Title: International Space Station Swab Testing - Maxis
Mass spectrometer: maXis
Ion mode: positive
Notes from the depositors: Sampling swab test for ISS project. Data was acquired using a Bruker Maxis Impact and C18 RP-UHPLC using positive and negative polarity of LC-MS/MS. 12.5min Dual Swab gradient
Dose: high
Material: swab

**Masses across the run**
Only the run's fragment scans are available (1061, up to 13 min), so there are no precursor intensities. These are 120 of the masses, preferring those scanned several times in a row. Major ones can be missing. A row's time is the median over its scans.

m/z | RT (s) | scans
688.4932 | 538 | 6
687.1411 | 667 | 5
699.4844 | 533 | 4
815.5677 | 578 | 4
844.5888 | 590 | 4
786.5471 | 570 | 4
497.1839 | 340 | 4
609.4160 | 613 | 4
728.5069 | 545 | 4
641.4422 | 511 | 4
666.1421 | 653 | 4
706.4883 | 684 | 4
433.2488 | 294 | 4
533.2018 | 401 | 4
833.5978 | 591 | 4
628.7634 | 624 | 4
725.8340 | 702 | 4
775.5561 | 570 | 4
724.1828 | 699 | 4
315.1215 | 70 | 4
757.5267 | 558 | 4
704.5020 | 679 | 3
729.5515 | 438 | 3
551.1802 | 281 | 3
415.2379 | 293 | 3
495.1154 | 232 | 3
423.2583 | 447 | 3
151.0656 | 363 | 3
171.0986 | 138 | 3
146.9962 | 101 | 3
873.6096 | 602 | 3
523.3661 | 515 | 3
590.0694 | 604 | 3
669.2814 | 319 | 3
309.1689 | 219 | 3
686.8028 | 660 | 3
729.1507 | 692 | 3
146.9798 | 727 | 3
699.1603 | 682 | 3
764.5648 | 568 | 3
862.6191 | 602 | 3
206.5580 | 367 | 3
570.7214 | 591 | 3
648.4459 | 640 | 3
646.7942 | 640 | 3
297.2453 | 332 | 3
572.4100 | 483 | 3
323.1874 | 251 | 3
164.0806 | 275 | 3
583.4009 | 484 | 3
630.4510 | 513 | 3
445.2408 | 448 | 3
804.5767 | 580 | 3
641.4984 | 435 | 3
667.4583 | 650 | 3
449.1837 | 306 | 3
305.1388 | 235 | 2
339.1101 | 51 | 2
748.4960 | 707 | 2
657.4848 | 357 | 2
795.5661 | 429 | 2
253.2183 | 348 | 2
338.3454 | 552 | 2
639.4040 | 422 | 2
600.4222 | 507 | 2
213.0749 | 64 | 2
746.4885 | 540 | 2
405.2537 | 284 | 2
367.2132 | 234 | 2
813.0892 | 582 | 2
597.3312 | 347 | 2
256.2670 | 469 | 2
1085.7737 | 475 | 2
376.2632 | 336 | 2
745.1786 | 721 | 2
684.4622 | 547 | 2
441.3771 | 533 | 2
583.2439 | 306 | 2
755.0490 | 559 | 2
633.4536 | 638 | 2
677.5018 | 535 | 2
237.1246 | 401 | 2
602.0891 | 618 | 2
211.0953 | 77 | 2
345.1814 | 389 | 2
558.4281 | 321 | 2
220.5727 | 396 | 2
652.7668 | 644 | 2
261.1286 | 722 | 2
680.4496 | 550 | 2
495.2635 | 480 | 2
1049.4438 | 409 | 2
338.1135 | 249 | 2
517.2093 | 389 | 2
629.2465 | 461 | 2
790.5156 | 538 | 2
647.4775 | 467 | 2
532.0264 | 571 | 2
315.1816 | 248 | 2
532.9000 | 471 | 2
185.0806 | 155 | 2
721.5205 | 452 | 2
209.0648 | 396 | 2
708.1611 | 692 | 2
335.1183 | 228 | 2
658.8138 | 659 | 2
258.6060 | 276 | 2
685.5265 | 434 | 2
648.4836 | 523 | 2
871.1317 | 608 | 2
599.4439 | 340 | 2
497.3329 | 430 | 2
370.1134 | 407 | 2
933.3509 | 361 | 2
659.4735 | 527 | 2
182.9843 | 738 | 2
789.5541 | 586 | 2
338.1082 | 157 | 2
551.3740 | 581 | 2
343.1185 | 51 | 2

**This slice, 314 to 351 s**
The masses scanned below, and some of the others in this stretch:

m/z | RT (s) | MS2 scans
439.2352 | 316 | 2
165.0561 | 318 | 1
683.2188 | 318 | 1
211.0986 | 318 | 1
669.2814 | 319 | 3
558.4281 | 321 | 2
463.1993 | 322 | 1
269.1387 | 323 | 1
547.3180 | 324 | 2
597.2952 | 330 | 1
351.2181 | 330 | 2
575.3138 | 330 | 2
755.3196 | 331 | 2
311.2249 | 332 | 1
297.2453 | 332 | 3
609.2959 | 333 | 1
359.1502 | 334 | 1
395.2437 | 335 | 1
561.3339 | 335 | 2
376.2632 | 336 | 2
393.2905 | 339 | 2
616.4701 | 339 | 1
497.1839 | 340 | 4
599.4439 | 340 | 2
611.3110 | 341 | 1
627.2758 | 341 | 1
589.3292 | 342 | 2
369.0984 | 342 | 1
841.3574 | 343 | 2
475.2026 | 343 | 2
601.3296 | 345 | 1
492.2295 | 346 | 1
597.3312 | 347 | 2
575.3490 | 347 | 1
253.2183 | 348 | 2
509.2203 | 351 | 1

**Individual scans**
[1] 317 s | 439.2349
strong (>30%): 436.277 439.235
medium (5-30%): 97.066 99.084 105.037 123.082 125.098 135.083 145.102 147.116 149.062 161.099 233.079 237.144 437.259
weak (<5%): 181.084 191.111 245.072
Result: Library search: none. Formula: undetermined. By mass alone: 125.098 C8H13O+.

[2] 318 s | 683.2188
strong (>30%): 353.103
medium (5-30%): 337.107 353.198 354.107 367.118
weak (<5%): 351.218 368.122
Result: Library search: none. Tentative formulas, best first: C35H41O10P2+, score 0.23.

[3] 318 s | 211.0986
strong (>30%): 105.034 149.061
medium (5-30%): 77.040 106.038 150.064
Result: [M+H]+ of C11H14O4; a weak lead is 2-(2-Hydroxyethoxy)ethyl benzoate, O=C(OCCOCCO)c1ccccc1 or something close to it. Estimated probability 0.52. Likely class: Benzene and substituted derivatives.
Peak formulas, by exact mass:
- 149.061 = C9H9O2+ loss of C2H6O2
- 105.034 = C7H5O+
- 77.040 = C6H5+
Ranked candidates for C11H14O4 [M+H]+:
- 2-(2-Hydroxyethoxy)ethyl benzoate, O=C(OCCOCCO)c1ccccc1 (0.43)
- not listed (0.57)

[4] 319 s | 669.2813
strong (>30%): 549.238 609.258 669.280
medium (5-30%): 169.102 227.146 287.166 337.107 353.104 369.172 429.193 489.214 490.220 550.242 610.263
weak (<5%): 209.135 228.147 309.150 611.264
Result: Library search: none. Formula: undetermined. Neutral losses: C2H4O2 to 609.258, C6H12O6 to 489.214.

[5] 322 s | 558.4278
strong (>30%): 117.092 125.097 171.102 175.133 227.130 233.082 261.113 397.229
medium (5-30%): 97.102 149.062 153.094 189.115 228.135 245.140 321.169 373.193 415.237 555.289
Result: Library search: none. Tentative formulas, best first: C31H61NO5P+, score 0.16. By mass alone: 97.102 C7H13+.

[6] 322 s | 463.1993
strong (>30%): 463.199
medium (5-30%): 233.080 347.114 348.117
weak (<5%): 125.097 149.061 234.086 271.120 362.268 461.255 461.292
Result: Ion C22H32NaO9+, likely [M+Na]+ of C22H32O9; structure open. This scan alone may not settle the call. Estimated probability 0.71.
Peak formulas, by exact mass:
- 463.199 = precursor
- 347.114 = C16H20NaO7+
- 271.120 = C13H19O6+
- 149.061 = C9H9O2+
- 125.097 = C8H13O+

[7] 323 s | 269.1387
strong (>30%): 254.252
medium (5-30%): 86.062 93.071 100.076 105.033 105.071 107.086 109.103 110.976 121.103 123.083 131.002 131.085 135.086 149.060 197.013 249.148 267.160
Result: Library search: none. Formula: undetermined. Neutral losses: C6H10O4 to 123.083. By mass alone: 123.083 C8H11O+, 121.103 C9H13+, 109.103 C8H13+, 107.086 C8H11+, 93.071 C7H9+, 86.062 C4H8NO+.

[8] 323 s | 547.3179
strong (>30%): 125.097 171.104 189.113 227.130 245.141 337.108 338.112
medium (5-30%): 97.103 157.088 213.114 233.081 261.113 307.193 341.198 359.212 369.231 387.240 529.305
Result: Best ion formula, uncertain: C27H47O11+. This scan alone may not settle the call. Estimated probability 0.73.
Peak formulas, by exact mass:
- 529.305 = C27H45O10+ loss of H2O
- 387.240 = C20H35O7+
- 369.231 = C20H33O6+
- 341.198 = C18H29O6+
- 307.193 = C18H27O4+
- 261.113 = C15H17O4+
- 245.141 = C12H21O5+
- 233.081 = C13H13O4+
- 227.130 = C12H19O4+
- 213.114 = C11H17O4+
- 189.113 = C9H17O4+
- 157.088 = C8H13O3+
- 125.097 = C8H13O+
- 97.103 = C7H13+

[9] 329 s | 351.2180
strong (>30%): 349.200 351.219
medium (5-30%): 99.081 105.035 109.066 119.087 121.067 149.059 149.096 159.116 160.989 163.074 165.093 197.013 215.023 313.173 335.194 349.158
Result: Best ion formula, uncertain: C20H31O5+.

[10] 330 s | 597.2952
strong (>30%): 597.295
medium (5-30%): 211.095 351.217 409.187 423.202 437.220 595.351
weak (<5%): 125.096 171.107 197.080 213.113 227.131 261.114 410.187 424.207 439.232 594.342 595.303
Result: Best ion formula, uncertain: C28H46NaO12+.
Peak formulas, by exact mass:
- 597.295 = precursor
- 227.131 = C12H19O4+
- 213.113 = C11H17O4+
- 125.096 = C8H13O+

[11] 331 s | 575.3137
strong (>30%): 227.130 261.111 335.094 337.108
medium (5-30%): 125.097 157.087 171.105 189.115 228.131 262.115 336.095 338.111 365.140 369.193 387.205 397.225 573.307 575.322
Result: Best ion formula, uncertain: C28H47O12+.
Peak formulas, by exact mass:
- 397.225 = C21H33O7+
- 387.205 = C19H31O8+
- 369.193 = C19H29O7+
- 261.111 = C15H17O4+
- 227.130 = C12H19O4+
- 157.087 = C8H13O3+
- 125.097 = C8H13O+

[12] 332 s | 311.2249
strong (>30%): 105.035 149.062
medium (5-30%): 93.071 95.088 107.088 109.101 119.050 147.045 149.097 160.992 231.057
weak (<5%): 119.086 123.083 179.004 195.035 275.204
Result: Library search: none. Tentative formulas, best first: C18H31O4+, score 0.15. By mass alone: 95.088 C7H11+, 93.071 C7H9+.

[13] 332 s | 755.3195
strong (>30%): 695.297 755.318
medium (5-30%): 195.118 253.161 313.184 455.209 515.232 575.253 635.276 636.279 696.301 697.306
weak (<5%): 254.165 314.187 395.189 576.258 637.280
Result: Best ion formula, uncertain: C34H52NaO17+. Estimated probability 0.67.
Peak formulas, by exact mass:
- 755.318 = precursor
- 253.161 = C18H21O+
- 195.118 = C15H15+

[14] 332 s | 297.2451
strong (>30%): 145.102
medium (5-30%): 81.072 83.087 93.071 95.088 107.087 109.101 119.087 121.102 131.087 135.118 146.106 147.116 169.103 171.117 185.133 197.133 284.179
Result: Best ion formula, uncertain: C18H33O3+. This scan alone may not settle the call. Estimated probability 0.73.
Peak formulas, by exact mass:
- 147.116 = C11H15+
- 145.102 = C11H13+
- 135.118 = C10H15+
- 131.087 = C10H11+
- 121.102 = C9H13+
- 119.087 = C9H11+
- 109.101 = C8H13+
- 107.087 = C8H11+
- 93.071 = C7H9+
- 83.087 = C6H11+
- 81.072 = C6H9+

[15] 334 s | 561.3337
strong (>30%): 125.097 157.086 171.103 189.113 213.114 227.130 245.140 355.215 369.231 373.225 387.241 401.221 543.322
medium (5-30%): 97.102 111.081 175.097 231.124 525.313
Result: Best ion formula, uncertain: C28H49O11+.
Peak formulas, by exact mass:
- 543.322 = C28H47O10+ loss of H2O
- 525.313 = C28H45O9+ loss of 2 H2O
- 401.221 = C20H33O8+
- 387.241 = C20H35O7+
- 373.225 = C19H33O7+
- 369.231 = C20H33O6+
- 355.215 = C19H31O6+
- 245.140 = C12H21O5+
- 231.124 = C11H19O5+
- 227.130 = C12H19O4+
- 213.114 = C11H17O4+
- 189.113 = C9H17O4+
- 175.097 = C8H15O4+
- 171.103 = C9H15O3+
- 157.086 = C8H13O3+
- 125.097 = C8H13O+
- 111.081 = C7H11O+
- 97.102 = C7H13+

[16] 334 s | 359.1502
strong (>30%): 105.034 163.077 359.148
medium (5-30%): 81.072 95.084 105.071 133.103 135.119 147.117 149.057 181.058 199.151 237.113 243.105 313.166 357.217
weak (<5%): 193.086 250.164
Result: Best ion formula, uncertain: C20H23O6+. Estimated probability 0.80.
Peak formulas, by exact mass:
- 359.148 = precursor
- 237.113 = C13H17O4+
- 199.151 = C15H19+
- 193.086 = C11H13O3+
- 163.077 = C10H11O2+
- 147.117 = C11H15+
- 135.119 = C10H15+
- 133.103 = C10H13+
- 105.071 = C8H9+
- 105.034 = C7H5O+
- 95.084 = C7H11+
- 81.072 = C6H9+

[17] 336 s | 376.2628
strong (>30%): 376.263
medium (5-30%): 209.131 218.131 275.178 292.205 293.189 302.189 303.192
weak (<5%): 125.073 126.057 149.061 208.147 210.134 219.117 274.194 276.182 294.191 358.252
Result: [M+H]+ of C21H33N3O3, probably CC(C)(C)C(=O)Nc1cc(NC(=O)C(C)(C)C)cc(NC(=O)C(C)(C)C)c1. Estimated probability 0.71.
Peak formulas, by exact mass:
- 376.263 = precursor
- 358.252 = C21H32N3O2+ loss of H2O
- 302.189 = C17H24N3O2+ loss of C4H10O
- 275.178 = C16H23N2O2+ (piece *c1cc(NC(=O)C(C)(C)C)cc(NC(=O)C(C)(C)C)c1)
- 274.194 = C16H24N3O+
- 218.131 = C12H16N3O+
- 209.131 = C11H17N2O2+
- 149.061 = C9H9O2+
- 126.057 = C6H8NO2+
- 125.073 = C6H9N2O+
Ranked candidates for C21H33N3O3 [M+H]+:
- CC(C)(C)C(=O)Nc1cc(NC(=O)C(C)(C)C)cc(NC(=O)C(C)(C)C)c1 (0.71)
- not listed (0.29)

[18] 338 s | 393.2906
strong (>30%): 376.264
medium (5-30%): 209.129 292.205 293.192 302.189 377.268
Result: Appears at about the same time as scan 17, and the two masses fit one molecule, C21H33N3O3, as [M+H]+ there and [M+NH4]+ here. [M+NH4]+ of C21H33N3O3; best candidate, uncertain: CC(C)(C)C(=O)Nc1cc(NC(=O)C(C)(C)C)cc(NC(=O)C(C)(C)C)c1. Estimated probability 0.67. Likely class: Benzene and substituted derivatives.
Peak formulas, by exact mass:
- 376.264 = C21H34N3O3+ loss of NH3
- 292.205 = C16H26N3O2+
- 209.129 = C11H17N2O2+
Ranked candidates for C21H33N3O3 [M+NH4]+:
- CC(C)(C)C(=O)Nc1cc(NC(=O)C(C)(C)C)cc(NC(=O)C(C)(C)C)c1 (0.67)
- N-[3,5-bis(2-methylbutanoylamino)phenyl]-2-methylbutanamide, CCC(C)C(=O)Nc1cc(NC(=O)C(C)CC)cc(NC(=O)C(C)CC)c1 (0.05)
- not listed (0.28)

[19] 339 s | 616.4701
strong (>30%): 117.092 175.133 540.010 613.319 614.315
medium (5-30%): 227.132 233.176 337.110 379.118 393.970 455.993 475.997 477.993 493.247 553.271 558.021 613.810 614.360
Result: Best ion formula, uncertain: C30H66NO11+. This ion alone may not settle the call. Some main peaks are unassigned, so the spectrum may be mixed.

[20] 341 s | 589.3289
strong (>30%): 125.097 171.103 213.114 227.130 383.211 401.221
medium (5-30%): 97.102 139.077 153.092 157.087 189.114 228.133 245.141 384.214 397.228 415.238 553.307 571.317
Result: Best ion formula, uncertain: C29H49O12+.
Peak formulas, by exact mass:
- 571.317 = C29H47O11+ loss of H2O
- 553.307 = C29H45O10+ loss of 2 H2O
- 415.238 = C21H35O8+
- 401.221 = C20H33O8+
- 397.228 = C21H33O7+
- 383.211 = C20H31O7+
- 245.141 = C12H21O5+
- 227.130 = C12H19O4+
- 213.114 = C11H17O4+
- 189.114 = C9H17O4+
- 171.103 = C9H15O3+
- 157.087 = C8H13O3+
- 153.092 = C9H13O2+
- 139.077 = C8H11O2+
- 125.097 = C8H13O+
- 97.102 = C7H13+

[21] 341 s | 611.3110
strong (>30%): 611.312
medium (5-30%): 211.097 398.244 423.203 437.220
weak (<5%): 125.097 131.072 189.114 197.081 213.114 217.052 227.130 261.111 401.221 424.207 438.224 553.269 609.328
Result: Best ion formula, uncertain: C29H48NaO12+.
Peak formulas, by exact mass:
- 611.312 = precursor
- 401.221 = C20H33O8+
- 227.130 = C12H19O4+
- 217.052 = C12H9O4+
- 213.114 = C11H17O4+
- 189.114 = C9H17O4+
- 131.072 = C6H11O3+
- 125.097 = C8H13O+

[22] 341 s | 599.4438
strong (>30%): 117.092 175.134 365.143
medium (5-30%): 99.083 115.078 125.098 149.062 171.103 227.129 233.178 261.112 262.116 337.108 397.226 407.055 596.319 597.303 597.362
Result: [M+H]+ of C30H62O11; a weak lead is PPG (10), CC(O)COC(C)COC(C)COC(C)COC(C)COC(C)COC(C)COC(C)COC(C)COC(C)CO or something close to it. This scan alone may not settle the call. Estimated probability 0.67.
Peak formulas, by exact mass:
- 261.112 = C15H17O4+
- 233.178 = C12H25O4+
- 227.129 = C12H19O4+
- 175.134 = C9H19O3+
- 171.103 = C9H15O3+
- 149.062 = C9H9O2+
- 125.098 = C8H13O+
- 117.092 = C6H13O2+
Ranked candidates for C30H62O11 [M+H]+:
- PPG (10), CC(O)COC(C)COC(C)COC(C)COC(C)COC(C)COC(C)COC(C)COC(C)COC(C)CO (0.35)
- CC(O)COC(C)COC(C)COC(C)COC(C)COCC(C)OCC(C)OCC(C)OCC(C)OCC(C)O (0.15)
- not listed (0.50)

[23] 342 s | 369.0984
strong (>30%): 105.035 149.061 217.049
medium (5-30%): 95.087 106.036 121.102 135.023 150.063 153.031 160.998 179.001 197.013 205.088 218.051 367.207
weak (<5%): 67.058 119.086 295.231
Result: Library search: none. Formula: undetermined. By mass alone: 121.102 C9H13+, 95.087 C7H11+.

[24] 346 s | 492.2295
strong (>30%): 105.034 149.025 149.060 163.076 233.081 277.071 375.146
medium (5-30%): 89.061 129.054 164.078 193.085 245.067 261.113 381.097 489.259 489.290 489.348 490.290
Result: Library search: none. Formula: undetermined. By mass alone: 89.061 C4H9O2+.

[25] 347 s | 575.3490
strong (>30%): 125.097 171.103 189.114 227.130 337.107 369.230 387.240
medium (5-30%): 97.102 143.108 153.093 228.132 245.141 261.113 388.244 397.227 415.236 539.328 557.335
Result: Best ion formula, uncertain: C29H51O11+.
Peak formulas, by exact mass:
- 557.335 = C29H49O10+ loss of H2O
- 539.328 = C29H47O9+ loss of 2 H2O
- 415.236 = C21H35O8+
- 397.227 = C21H33O7+
- 387.240 = C20H35O7+
- 369.230 = C20H33O6+
- 261.113 = C15H17O4+
- 245.141 = C12H21O5+
- 227.130 = C12H19O4+
- 189.114 = C9H17O4+
- 171.103 = C9H15O3+
- 153.093 = C9H13O2+
- 143.108 = C8H15O2+
- 125.097 = C8H13O+
- 97.102 = C7H13+

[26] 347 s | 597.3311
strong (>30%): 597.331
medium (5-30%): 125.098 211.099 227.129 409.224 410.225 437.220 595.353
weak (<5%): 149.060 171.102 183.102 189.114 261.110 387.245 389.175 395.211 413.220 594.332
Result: Best ion formula, uncertain: C29H50NaO11+.
Peak formulas, by exact mass:
- 597.331 = precursor
- 437.220 = C21H34NaO8+
- 395.211 = C21H31O7+
- 227.129 = C12H19O4+
- 211.099 = C11H15O4+
- 189.114 = C9H17O4+
- 171.102 = C9H15O3+
- 149.060 = C9H9O2+
- 125.098 = C8H13O+

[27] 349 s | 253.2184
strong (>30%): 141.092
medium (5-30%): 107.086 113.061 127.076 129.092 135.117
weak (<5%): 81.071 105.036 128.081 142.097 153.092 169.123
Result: Ion C16H29O2+, likely [M+H]+ of C16H28O2; structure open. Estimated probability 0.84.
Peak formulas, by exact mass:
- 169.123 = C10H17O2+ loss of C6H12
- 153.092 = C9H13O2+
- 141.092 = C8H13O2+
- 135.117 = C10H15+
- 129.092 = C7H13O2+
- 127.076 = C7H11O2+
- 113.061 = C6H9O2+
- 107.086 = C8H11+
- 81.071 = C6H9+

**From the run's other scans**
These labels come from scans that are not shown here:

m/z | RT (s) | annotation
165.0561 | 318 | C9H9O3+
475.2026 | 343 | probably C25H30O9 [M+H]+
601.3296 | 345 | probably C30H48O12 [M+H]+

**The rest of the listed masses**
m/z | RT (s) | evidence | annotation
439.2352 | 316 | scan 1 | no label
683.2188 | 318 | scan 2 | no label
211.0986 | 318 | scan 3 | tentatively 2-(2-Hydroxyethoxy)ethyl benzoate or an isomer, C11H14O4 [M+H]+, usually a lab contaminant
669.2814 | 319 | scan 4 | no label
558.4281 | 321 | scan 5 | no label
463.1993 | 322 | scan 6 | probably C22H32O9 [M+Na]+
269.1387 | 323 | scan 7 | no label
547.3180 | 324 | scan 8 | tentatively C27H47O11+
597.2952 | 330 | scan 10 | tentatively C28H46NaO12+
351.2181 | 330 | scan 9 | tentatively C20H31O5+
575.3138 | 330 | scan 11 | tentatively C28H47O12+
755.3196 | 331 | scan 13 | tentatively C34H52NaO17+
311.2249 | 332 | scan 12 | no label
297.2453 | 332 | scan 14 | tentatively C18H33O3+
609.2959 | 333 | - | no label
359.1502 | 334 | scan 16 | tentatively C20H23O6+
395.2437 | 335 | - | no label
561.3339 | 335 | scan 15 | tentatively C28H49O11+
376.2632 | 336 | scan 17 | likely CC(C)(C)C(=O)Nc1cc(NC(=O)C(C)(C)C)cc(NC(=O)C(C)(C)C)c1, C21H33N3O3 [M+H]+, usually a lab contaminant
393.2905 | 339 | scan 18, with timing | probably [M+NH4]+ of the molecule that gives 376.2632 (C21H33N3O3), usually a lab contaminant
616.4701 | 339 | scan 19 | tentatively C30H66NO11+ (the spectrum may be mixed)
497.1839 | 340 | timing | probably [M+Na]+ of the molecule that gives 475.2026 (C25H30O9)
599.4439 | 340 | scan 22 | tentatively PPG (10) or an isomer, C30H62O11 [M+H]+, usually a lab contaminant
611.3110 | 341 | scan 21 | tentatively C29H48NaO12+
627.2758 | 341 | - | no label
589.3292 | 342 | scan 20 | tentatively C29H49O12+
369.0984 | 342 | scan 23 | no label
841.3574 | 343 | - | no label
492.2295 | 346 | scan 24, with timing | probably [M+NH4]+ of the molecule that gives 475.2026 (C25H30O9)
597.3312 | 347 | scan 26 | tentatively C29H50NaO11+
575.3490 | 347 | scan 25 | tentatively C29H51O11+
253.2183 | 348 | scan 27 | probably C16H28O2 [M+H]+
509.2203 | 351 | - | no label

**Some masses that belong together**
- At 336 s, 2 masses probably come from one molecule, likely CC(C)(C)C(=O)Nc1cc(NC(=O)C(C)(C)C)cc(NC(=O)C(C)(C)C)c1 (C21H33N3O3), usually a lab contaminant: 376.2632 [M+H]+ and 393.2905 [M+NH4]+.
- At 343 s, 3 masses probably come from one molecule, C25H30O9: 475.2026 [M+H]+, 497.1839 [M+Na]+ and 492.2295 [M+NH4]+.